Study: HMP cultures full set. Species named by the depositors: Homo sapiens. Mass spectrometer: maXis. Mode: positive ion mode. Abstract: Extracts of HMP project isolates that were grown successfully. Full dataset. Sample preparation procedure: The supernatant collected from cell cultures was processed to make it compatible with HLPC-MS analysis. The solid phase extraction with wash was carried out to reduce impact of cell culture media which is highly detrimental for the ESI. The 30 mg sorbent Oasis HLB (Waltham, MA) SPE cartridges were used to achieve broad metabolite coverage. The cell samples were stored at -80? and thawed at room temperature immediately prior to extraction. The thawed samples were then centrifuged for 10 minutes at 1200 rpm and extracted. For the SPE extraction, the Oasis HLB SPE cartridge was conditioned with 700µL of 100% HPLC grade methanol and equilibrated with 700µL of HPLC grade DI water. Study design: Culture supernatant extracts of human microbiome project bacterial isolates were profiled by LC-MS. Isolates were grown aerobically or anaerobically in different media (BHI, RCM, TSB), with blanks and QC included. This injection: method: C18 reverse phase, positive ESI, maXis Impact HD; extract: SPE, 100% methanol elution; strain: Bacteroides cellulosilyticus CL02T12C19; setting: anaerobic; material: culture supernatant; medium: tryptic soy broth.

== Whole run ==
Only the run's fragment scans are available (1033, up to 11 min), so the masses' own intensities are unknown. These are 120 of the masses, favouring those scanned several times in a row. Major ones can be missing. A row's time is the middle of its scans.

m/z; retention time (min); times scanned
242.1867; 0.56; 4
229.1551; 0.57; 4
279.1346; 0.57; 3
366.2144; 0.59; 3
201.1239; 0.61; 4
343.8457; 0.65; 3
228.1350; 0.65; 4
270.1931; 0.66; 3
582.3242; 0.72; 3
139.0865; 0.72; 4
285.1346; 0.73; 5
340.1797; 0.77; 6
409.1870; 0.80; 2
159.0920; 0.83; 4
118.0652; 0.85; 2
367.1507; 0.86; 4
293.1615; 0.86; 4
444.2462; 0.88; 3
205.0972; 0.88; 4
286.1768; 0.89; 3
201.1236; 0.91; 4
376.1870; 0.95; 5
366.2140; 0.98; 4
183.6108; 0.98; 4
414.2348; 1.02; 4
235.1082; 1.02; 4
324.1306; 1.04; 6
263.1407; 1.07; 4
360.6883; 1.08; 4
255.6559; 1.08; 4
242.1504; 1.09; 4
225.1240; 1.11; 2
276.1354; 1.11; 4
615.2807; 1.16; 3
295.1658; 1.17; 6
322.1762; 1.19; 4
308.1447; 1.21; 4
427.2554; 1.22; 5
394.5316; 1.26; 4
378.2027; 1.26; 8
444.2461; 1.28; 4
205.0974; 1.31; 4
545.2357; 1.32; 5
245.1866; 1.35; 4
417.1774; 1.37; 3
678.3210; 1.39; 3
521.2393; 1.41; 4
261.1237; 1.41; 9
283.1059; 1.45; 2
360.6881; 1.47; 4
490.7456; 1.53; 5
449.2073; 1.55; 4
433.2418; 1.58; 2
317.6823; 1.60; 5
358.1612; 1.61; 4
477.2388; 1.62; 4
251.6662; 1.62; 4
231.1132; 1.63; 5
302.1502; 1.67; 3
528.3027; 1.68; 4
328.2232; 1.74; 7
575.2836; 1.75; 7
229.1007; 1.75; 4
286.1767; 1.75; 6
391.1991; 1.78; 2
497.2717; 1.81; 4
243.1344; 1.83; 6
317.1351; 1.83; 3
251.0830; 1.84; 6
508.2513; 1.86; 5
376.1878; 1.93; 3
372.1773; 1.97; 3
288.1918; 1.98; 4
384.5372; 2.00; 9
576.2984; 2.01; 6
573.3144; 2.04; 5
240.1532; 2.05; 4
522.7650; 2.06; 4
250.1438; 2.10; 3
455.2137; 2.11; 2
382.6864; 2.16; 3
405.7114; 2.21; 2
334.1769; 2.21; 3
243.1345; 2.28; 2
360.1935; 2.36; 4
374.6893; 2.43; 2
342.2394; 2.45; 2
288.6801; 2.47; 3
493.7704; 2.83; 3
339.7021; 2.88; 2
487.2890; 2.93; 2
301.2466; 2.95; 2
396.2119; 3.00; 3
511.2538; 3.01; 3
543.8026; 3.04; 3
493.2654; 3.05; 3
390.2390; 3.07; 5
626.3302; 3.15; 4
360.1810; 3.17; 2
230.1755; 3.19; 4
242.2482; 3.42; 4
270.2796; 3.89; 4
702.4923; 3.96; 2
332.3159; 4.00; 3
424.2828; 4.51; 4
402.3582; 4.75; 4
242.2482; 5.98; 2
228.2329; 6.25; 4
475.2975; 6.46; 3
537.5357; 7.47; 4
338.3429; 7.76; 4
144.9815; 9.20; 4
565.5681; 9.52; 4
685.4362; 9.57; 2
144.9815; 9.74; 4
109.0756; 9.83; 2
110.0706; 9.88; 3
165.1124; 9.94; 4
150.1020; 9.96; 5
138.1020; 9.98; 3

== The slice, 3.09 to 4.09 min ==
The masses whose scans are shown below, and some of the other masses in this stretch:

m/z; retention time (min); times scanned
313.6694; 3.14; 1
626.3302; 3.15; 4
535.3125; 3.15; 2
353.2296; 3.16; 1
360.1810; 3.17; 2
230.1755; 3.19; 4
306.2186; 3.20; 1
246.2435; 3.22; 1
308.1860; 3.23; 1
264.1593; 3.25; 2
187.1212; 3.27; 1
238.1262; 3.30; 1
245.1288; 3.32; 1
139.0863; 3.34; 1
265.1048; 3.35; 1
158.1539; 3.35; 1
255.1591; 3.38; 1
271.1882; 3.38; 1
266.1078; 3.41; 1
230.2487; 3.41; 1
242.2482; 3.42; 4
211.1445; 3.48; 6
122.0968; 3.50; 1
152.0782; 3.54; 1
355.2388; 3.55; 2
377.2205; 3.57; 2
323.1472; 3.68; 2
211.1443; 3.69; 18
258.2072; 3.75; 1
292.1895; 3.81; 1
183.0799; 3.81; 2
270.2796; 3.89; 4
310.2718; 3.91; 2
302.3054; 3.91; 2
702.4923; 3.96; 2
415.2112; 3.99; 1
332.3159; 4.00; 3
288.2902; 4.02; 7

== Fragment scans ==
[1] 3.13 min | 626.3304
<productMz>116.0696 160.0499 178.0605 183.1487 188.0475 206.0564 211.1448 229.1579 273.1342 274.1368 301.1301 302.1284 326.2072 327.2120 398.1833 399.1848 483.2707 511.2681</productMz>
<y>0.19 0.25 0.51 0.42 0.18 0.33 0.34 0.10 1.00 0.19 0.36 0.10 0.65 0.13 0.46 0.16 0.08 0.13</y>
Assigned product ions: 398.1833 C20H24N5O4+, 211.1448 C11H19N2O2+, 206.0564 C9H8N3O3+, 183.1487 C10H19N2O+, 178.0605 C8H8N3O2+, 160.0499 C8H6N3O+. Ion C31H44N7O7+, likely [M+H]+ of C31H43N7O7; structure open. (p = 0.96) Likely class: Carboxylic acids and derivatives.

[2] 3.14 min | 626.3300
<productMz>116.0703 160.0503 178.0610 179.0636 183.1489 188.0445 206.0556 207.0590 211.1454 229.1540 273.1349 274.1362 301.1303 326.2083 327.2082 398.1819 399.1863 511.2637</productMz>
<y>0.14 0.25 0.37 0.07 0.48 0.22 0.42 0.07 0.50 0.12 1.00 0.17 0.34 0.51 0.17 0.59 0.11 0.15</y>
Ion C31H44N7O7+, likely [M+H]+ of C31H43N7O7; structure open. (p = 0.96) Likely class: Carboxylic acids and derivatives.

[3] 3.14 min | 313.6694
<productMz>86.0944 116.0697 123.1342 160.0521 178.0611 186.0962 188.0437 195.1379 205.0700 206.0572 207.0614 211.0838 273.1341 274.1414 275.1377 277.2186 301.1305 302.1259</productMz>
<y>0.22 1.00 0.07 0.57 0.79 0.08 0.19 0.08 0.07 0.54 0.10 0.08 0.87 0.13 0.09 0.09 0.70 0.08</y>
Not annotated.

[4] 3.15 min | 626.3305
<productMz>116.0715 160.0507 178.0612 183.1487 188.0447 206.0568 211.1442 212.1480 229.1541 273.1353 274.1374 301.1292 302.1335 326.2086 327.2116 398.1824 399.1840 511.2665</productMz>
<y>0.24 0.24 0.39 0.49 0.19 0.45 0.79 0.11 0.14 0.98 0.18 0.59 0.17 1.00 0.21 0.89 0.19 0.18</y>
Ion C31H44N7O7+, likely [M+H]+ of C31H43N7O7; structure open. (p = 0.96) Likely class: Carboxylic acids and derivatives.

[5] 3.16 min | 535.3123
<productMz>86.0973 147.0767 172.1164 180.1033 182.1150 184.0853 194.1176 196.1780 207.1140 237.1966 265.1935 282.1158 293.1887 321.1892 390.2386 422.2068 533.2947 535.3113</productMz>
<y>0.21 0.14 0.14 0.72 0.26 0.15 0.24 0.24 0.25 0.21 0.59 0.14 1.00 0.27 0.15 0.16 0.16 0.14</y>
Small ions: 86.0973 C5H12N+.

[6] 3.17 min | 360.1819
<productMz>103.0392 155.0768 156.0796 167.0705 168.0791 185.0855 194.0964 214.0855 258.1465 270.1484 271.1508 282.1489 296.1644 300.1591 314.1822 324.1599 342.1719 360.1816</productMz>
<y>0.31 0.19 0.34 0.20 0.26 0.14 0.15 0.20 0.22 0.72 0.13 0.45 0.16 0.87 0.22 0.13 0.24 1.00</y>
Fragment formulas: 300.1591 C18H22NO3+, 282.1489 C18H20NO2+, 270.1484 C17H20NO2+, 168.0791 C12H10N+, 156.0796 C11H10N+, 103.0392 C4H7O3+. Ion C20H26NO5+, likely [M+H]+ of C20H25NO5; structure open. (p = 0.94)

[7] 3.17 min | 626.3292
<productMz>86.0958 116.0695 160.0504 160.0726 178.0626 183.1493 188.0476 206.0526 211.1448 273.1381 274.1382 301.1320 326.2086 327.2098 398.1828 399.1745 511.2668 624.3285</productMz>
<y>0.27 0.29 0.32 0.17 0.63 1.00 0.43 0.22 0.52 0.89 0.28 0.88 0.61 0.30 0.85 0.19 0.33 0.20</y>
Ion C31H44N7O7+, likely [M+H]+ of C31H43N7O7; structure open. (p = 0.90) Likely class: Carboxylic acids and derivatives. This scan alone may not settle the call.

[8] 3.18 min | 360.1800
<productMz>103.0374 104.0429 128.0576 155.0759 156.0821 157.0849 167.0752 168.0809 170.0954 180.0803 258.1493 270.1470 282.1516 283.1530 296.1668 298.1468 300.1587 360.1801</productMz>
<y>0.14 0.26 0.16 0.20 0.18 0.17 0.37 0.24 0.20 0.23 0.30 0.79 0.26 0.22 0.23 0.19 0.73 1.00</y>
Ion formula probably C20H26NO5+. (p = 0.83)

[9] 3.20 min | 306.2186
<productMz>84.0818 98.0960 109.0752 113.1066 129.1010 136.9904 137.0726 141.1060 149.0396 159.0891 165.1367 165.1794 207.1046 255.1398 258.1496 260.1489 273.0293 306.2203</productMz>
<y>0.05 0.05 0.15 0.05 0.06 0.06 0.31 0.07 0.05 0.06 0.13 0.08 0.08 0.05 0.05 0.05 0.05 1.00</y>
Small ions: 113.1066 C6H13N2+, 98.0960 C6H12N+, 84.0818 C5H10N+.

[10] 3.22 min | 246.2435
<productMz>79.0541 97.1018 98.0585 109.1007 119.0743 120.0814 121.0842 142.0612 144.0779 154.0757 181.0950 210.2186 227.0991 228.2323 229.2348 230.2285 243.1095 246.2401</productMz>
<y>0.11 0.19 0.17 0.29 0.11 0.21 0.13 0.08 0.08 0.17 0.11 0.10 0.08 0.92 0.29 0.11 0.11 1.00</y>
Ion formula probably C14H32NO2+. (p = 0.83)

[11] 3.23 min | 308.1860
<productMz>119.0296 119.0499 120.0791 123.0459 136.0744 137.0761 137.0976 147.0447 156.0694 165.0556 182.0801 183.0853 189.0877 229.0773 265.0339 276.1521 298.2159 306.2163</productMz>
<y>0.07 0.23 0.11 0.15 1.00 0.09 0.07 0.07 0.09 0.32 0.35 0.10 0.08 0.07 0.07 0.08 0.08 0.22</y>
Assigned product ions: 182.0801 C9H12NO3+, 147.0447 C9H7O2+, 136.0744 C8H10NO+, 119.0499 C8H7O+. Tentatively Tyr-C8:0, CCCCCCCC(=O)NC(Cc1ccc(O)cc1)C(=O)O or a related isomer (C17H25NO4, [M+H]+). (p = 0.69). Likely class: Carboxylic acids and derivatives.
Ranked candidates for C17H25NO4 [M+H]+: 0.21 Tyr-C8:0, CCCCCCCC(=O)NC(Cc1ccc(O)cc1)C(=O)O; 0.79 not listed

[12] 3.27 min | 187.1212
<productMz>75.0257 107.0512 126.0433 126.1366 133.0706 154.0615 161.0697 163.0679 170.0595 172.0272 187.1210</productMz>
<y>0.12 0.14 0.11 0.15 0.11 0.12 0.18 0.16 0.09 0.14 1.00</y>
Ion formula probably C10H16N2Na+. Another ion of the same compound would help confirm this. Some main peaks are unassigned, so the spectrum may be mixed.

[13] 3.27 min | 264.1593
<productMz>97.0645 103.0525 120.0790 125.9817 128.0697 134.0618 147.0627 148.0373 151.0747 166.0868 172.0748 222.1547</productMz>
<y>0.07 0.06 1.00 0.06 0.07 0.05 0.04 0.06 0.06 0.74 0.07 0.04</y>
Ion C15H22NO3+, likely [M+H]+ of C15H21NO3; structure open. (p = 0.98). Likely class: Carboxylic acids and derivatives.
Ranked candidates for C15H21NO3 [M+H]+: 0.27 Phe-C6:0, CCCCCC(=O)NC(Cc1ccccc1)C(=O)O; 0.16 2-(4-methylpentanoylamino)-3-phenylpropanoic acid, CC(C)CCC(=O)NC(Cc1ccccc1)C(=O)O; 0.06 4-(octanoylamino)benzoic acid, CCCCCCCC(=O)Nc1ccc(C(=O)O)cc1; 0.51 not listed

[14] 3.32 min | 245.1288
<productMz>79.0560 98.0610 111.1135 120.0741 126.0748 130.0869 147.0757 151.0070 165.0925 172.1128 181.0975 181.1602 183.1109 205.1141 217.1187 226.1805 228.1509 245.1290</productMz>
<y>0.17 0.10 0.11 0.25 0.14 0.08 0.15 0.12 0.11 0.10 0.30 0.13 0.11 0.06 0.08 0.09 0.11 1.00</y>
Ion formula probably C14H17N2O2+. This scan alone may not settle the call.

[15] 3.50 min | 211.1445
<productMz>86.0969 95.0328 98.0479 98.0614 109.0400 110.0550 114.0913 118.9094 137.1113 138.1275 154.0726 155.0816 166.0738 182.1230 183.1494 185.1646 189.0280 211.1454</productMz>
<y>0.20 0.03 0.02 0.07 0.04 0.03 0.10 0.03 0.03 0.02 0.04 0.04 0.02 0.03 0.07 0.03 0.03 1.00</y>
Cyclo(proline-leucine), CC(C)CC1NC(=O)C2CCCN2C1=O or a close isomer (C11H18N2O2, [M+H]+). (p = 0.93). Likely class: Carboxylic acids and derivatives.
Ranked candidates for C11H18N2O2 [M+H]+: 0.43 Cyclo(proline-leucine), CC(C)CC1NC(=O)C2CCCN2C1=O; 0.08 CCCCC1NC(=O)C2CCCN2C1=O; 0.49 not listed

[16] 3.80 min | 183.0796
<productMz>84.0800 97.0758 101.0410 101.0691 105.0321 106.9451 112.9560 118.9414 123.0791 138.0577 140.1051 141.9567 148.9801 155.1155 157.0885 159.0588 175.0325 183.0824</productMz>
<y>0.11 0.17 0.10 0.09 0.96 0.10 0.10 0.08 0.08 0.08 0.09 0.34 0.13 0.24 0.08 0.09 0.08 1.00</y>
Losses from the precursor: C6H6 to 105.0321.

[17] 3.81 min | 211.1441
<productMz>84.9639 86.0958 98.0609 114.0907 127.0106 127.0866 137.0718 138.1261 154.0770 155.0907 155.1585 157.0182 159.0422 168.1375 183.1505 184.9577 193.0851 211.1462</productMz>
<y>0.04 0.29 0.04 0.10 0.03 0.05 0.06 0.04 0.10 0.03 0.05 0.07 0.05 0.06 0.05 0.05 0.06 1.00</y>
Losses from the precursor: HNCO to 168.1375. Small ions: 98.0609 C5H8NO+, 86.0958 C5H12N+.

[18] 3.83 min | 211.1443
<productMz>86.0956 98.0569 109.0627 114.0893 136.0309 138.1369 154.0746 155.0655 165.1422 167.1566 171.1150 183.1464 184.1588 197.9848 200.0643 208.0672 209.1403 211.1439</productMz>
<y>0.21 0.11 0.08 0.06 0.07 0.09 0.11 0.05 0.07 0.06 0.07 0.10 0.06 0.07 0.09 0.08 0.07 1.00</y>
Tentatively Cyclo(proline-leucine), CC(C)CC1NC(=O)C2CCCN2C1=O or a related isomer (C11H18N2O2, [M+H]+).

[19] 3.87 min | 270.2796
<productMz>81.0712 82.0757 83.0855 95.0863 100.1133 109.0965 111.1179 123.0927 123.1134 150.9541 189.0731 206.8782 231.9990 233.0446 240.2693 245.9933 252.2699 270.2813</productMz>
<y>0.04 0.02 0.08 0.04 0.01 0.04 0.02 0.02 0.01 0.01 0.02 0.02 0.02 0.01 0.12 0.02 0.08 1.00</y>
Tentative formulas, best first: C17H36NO+ 0.89. The first would be C17H35NO as [M+H]+. If C17H36NO+: assigned product ions: 252.2699 C17H34N+, 240.2693 C16H34N+, 95.0863 C7H11+, 83.0855 C6H11+. Losses from the precursor: H2O to 252.2699, CH2O to 240.2693.

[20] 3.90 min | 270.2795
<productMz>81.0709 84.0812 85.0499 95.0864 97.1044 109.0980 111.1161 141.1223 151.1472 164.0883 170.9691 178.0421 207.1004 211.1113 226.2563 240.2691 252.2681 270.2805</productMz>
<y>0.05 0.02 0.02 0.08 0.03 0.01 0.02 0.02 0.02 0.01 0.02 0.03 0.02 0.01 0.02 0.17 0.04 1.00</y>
Ion C17H36NO+, likely [M+H]+ of C17H35NO; structure open. This scan alone may not settle the call. (p = 0.71)

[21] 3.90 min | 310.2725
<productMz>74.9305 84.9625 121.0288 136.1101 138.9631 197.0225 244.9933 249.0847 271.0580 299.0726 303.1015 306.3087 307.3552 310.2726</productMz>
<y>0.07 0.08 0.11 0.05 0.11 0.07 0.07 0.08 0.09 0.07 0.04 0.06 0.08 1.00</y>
Ion formula C17H37NNaO2+; adduct and structure open. Another ion of the same compound would help confirm this.

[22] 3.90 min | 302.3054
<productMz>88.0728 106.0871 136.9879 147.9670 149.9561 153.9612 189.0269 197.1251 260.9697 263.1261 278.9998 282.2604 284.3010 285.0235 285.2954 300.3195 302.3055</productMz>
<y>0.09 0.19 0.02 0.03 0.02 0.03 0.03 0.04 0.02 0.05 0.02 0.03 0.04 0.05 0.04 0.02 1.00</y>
Ion formula C18H40NO2+; adduct and structure open.

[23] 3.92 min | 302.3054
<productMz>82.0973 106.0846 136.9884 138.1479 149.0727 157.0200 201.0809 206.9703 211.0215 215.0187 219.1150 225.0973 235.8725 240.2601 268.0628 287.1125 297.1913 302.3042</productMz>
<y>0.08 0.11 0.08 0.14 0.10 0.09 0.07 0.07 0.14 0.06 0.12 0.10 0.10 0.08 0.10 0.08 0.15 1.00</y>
Ion formula probably C18H40NO2+.

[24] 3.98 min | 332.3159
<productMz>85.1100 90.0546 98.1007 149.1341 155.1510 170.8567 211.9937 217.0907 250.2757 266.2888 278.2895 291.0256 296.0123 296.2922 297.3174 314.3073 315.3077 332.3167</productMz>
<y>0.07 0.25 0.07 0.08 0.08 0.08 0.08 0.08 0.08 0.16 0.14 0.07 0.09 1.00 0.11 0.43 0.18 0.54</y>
Ion C19H42NO3+, likely [M+H]+ of C19H41NO3; structure open. (p = 0.79)

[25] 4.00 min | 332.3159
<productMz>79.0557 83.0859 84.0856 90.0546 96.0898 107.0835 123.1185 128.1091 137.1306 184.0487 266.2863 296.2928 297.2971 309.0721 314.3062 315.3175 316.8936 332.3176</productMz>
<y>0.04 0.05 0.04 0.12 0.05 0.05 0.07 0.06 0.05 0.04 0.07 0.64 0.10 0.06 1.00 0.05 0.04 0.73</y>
Ion formula C19H42NO3+; adduct and structure open. (p = 0.98)

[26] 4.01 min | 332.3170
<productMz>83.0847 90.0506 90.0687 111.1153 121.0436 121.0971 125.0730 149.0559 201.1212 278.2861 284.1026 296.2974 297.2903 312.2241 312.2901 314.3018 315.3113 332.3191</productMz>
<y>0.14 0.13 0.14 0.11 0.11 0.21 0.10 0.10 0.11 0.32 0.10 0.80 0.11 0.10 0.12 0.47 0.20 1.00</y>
Losses from the precursor: 3 H2O to 278.2861. Small ions: 83.0847 C6H11+.

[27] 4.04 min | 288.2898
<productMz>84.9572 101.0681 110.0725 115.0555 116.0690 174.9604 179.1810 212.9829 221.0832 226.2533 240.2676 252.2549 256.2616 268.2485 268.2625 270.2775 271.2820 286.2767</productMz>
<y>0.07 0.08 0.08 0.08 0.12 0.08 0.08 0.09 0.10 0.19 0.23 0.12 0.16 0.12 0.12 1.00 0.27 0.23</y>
Tentative formulas, best first: C17H38NO2+ 0.80. The first would be C17H37NO2 as [M+H]+. Losses from the precursor: H2O to 270.2775, CH4O to 256.2616.

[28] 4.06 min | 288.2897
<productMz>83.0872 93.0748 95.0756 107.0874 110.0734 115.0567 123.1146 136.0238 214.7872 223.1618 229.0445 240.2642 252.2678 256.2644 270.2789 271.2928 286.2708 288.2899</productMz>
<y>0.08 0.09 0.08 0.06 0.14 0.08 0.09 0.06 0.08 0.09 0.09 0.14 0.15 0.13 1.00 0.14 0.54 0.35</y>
Fragments: 270.2789 C17H36NO+, 256.2644 C16H34NO+, 252.2678 C17H34N+. Ion C17H38NO2+, likely [M+H]+ of C17H37NO2; structure open. (p = 0.83)

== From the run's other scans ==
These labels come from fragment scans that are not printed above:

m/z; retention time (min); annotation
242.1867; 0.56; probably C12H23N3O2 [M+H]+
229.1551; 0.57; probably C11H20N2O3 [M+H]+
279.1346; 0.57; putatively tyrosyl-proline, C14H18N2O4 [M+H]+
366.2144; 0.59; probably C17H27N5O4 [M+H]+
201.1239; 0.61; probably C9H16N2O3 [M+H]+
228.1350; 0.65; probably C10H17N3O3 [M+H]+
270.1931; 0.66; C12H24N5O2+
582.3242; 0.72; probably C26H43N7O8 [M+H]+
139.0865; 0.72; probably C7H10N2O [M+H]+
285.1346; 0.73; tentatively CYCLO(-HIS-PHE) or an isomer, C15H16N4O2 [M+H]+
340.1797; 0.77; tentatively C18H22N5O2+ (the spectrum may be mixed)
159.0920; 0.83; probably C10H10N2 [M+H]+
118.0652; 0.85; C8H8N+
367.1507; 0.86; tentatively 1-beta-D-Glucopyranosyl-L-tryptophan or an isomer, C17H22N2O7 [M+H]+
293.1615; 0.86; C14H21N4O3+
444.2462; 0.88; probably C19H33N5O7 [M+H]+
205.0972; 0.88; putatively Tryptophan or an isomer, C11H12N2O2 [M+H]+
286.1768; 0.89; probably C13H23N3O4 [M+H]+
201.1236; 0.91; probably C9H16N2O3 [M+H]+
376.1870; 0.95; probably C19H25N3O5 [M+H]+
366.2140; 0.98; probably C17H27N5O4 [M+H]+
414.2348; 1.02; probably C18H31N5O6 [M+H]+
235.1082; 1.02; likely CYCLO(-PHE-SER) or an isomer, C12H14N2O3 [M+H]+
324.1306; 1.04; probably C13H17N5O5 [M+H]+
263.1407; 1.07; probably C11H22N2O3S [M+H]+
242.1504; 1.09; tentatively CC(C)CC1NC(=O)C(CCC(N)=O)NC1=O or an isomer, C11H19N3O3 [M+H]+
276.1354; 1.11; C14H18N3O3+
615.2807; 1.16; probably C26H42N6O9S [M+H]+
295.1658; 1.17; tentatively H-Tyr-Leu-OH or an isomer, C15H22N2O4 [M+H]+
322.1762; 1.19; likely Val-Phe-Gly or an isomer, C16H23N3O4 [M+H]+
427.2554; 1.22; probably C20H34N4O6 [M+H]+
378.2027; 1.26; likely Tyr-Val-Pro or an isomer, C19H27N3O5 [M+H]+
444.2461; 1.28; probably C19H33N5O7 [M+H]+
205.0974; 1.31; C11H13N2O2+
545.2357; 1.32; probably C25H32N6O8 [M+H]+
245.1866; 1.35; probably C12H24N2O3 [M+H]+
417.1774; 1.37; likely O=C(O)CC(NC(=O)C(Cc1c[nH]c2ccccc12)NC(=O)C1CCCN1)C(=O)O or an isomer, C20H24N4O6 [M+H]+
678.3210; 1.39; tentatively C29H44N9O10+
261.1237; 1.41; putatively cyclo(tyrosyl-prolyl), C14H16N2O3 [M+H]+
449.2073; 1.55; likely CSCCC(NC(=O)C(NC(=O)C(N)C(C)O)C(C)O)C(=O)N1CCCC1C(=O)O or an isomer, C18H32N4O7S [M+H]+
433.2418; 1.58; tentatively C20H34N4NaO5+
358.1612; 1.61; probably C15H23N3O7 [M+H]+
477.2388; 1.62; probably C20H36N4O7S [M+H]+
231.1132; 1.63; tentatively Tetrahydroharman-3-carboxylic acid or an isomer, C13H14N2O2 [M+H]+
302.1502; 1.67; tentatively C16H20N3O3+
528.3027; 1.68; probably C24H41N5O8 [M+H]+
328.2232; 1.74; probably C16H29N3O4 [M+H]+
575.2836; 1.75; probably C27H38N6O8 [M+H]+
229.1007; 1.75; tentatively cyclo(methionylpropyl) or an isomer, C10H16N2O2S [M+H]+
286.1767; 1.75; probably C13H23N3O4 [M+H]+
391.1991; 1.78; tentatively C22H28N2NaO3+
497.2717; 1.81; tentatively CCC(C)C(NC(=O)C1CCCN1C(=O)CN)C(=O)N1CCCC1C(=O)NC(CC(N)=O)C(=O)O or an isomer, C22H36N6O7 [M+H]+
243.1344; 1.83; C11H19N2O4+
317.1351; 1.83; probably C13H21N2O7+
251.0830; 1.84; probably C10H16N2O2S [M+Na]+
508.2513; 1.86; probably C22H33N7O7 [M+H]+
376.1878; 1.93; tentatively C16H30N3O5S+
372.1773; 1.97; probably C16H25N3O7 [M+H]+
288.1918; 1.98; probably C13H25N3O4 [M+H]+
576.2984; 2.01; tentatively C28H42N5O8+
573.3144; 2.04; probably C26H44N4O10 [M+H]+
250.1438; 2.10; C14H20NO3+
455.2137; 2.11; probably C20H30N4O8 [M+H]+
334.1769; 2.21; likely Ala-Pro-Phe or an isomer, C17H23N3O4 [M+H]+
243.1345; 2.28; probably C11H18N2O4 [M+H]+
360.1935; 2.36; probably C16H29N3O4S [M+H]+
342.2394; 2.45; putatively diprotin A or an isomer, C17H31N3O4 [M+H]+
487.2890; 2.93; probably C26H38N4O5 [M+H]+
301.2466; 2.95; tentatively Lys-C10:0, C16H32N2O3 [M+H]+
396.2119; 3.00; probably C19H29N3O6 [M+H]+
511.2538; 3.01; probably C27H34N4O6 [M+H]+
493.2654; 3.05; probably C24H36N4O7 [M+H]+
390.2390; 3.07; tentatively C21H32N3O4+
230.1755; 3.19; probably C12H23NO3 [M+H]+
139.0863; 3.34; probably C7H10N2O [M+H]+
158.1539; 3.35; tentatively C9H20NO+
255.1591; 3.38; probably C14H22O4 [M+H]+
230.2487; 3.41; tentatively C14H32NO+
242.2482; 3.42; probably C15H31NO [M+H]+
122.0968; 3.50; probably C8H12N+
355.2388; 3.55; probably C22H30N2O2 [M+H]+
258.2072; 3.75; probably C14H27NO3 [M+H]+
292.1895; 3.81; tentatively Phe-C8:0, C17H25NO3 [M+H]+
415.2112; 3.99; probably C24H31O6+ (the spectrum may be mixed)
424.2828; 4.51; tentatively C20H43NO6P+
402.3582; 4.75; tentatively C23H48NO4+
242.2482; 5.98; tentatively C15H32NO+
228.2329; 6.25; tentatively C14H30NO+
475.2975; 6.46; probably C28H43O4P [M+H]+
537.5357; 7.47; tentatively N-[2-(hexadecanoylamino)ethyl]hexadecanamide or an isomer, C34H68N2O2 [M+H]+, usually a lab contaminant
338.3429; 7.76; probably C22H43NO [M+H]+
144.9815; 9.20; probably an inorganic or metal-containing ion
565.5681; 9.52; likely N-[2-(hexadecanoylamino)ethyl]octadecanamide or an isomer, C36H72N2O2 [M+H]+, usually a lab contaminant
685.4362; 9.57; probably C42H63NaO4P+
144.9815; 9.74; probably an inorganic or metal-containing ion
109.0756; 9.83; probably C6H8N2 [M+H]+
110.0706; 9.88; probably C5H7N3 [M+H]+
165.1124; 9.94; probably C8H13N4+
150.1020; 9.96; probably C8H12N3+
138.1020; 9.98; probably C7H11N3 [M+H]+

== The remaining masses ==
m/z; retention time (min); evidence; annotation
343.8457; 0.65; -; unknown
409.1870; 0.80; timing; probably [2M+H]+ of the molecule that gives 205.0972 (putatively Tryptophan or an isomer)
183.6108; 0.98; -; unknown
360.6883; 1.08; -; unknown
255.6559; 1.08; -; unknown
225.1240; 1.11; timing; probably [M+H-NH3]+ of the molecule that gives 242.1504 (tentatively CC(C)CC1NC(=O)C(CCC(N)=O)NC1=O or an isomer)
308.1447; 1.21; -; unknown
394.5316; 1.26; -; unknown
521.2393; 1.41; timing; probably [2M+H]+ of the molecule that gives 261.1237 (putatively cyclo(tyrosyl-prolyl))
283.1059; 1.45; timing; probably [M+Na]+ of the molecule that gives 261.1237 (putatively cyclo(tyrosyl-prolyl))
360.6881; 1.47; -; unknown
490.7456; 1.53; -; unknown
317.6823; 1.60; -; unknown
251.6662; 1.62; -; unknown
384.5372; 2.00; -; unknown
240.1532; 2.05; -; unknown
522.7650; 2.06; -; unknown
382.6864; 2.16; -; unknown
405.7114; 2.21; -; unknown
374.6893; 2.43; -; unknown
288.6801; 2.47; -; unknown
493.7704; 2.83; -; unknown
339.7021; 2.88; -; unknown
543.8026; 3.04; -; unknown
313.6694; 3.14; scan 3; unknown
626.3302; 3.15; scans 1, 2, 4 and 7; probably C31H43N7O7 [M+H]+
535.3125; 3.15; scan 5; unknown
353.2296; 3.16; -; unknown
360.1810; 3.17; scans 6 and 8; probably C20H25NO5 [M+H]+
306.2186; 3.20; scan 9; unknown
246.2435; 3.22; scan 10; tentatively C14H32NO2+
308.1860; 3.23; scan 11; tentatively Tyr-C8:0 or an isomer, C17H25NO4 [M+H]+
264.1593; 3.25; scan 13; probably C15H21NO3 [M+H]+
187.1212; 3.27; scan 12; tentatively C10H16N2Na+ (the spectrum may be mixed)
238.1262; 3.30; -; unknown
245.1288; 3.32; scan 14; tentatively C14H17N2O2+
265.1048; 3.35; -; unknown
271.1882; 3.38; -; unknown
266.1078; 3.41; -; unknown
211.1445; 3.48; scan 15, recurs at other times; Cyclo(proline-leucine) or an isomer, C11H18N2O2 [M+H]+ (perhaps background, or a peak's tail)
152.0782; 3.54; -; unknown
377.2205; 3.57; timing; probably [M+Na]+ of the molecule that gives 355.2388 (C22H30N2O2)
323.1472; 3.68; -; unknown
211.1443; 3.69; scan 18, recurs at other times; tentatively Cyclo(proline-leucine) or an isomer, C11H18N2O2 [M+H]+ (perhaps background, or a peak's tail)
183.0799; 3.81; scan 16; unknown
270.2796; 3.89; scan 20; probably C17H35NO [M+H]+
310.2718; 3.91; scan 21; probably C17H37NNaO2+
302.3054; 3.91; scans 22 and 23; probably C18H40NO2+
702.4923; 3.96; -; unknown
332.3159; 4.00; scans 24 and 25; probably C19H41NO3 [M+H]+
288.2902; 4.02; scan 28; probably C17H37NO2 [M+H]+

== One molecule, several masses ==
- At 0.88 min, 2 masses probably come from one molecule, putatively Tryptophan or an isomer (C11H12N2O2): 205.0972 [M+H]+ and 409.1870 [2M+H]+.
- At 1.09 min, 2 masses probably come from one molecule, tentatively CC(C)CC1NC(=O)C(CCC(N)=O)NC1=O or an isomer (C11H19N3O3): 242.1504 [M+H]+ and 225.1240 [M+H-NH3]+.
- At 1.41 min, 3 masses probably come from one molecule, putatively cyclo(tyrosyl-prolyl) (C14H16N2O3): 261.1237 [M+H]+, 283.1059 [M+Na]+ and 521.2393 [2M+H]+.
- At 3.55 min, 2 masses probably come from one molecule, C22H30N2O2: 355.2388 [M+H]+ and 377.2205 [M+Na]+.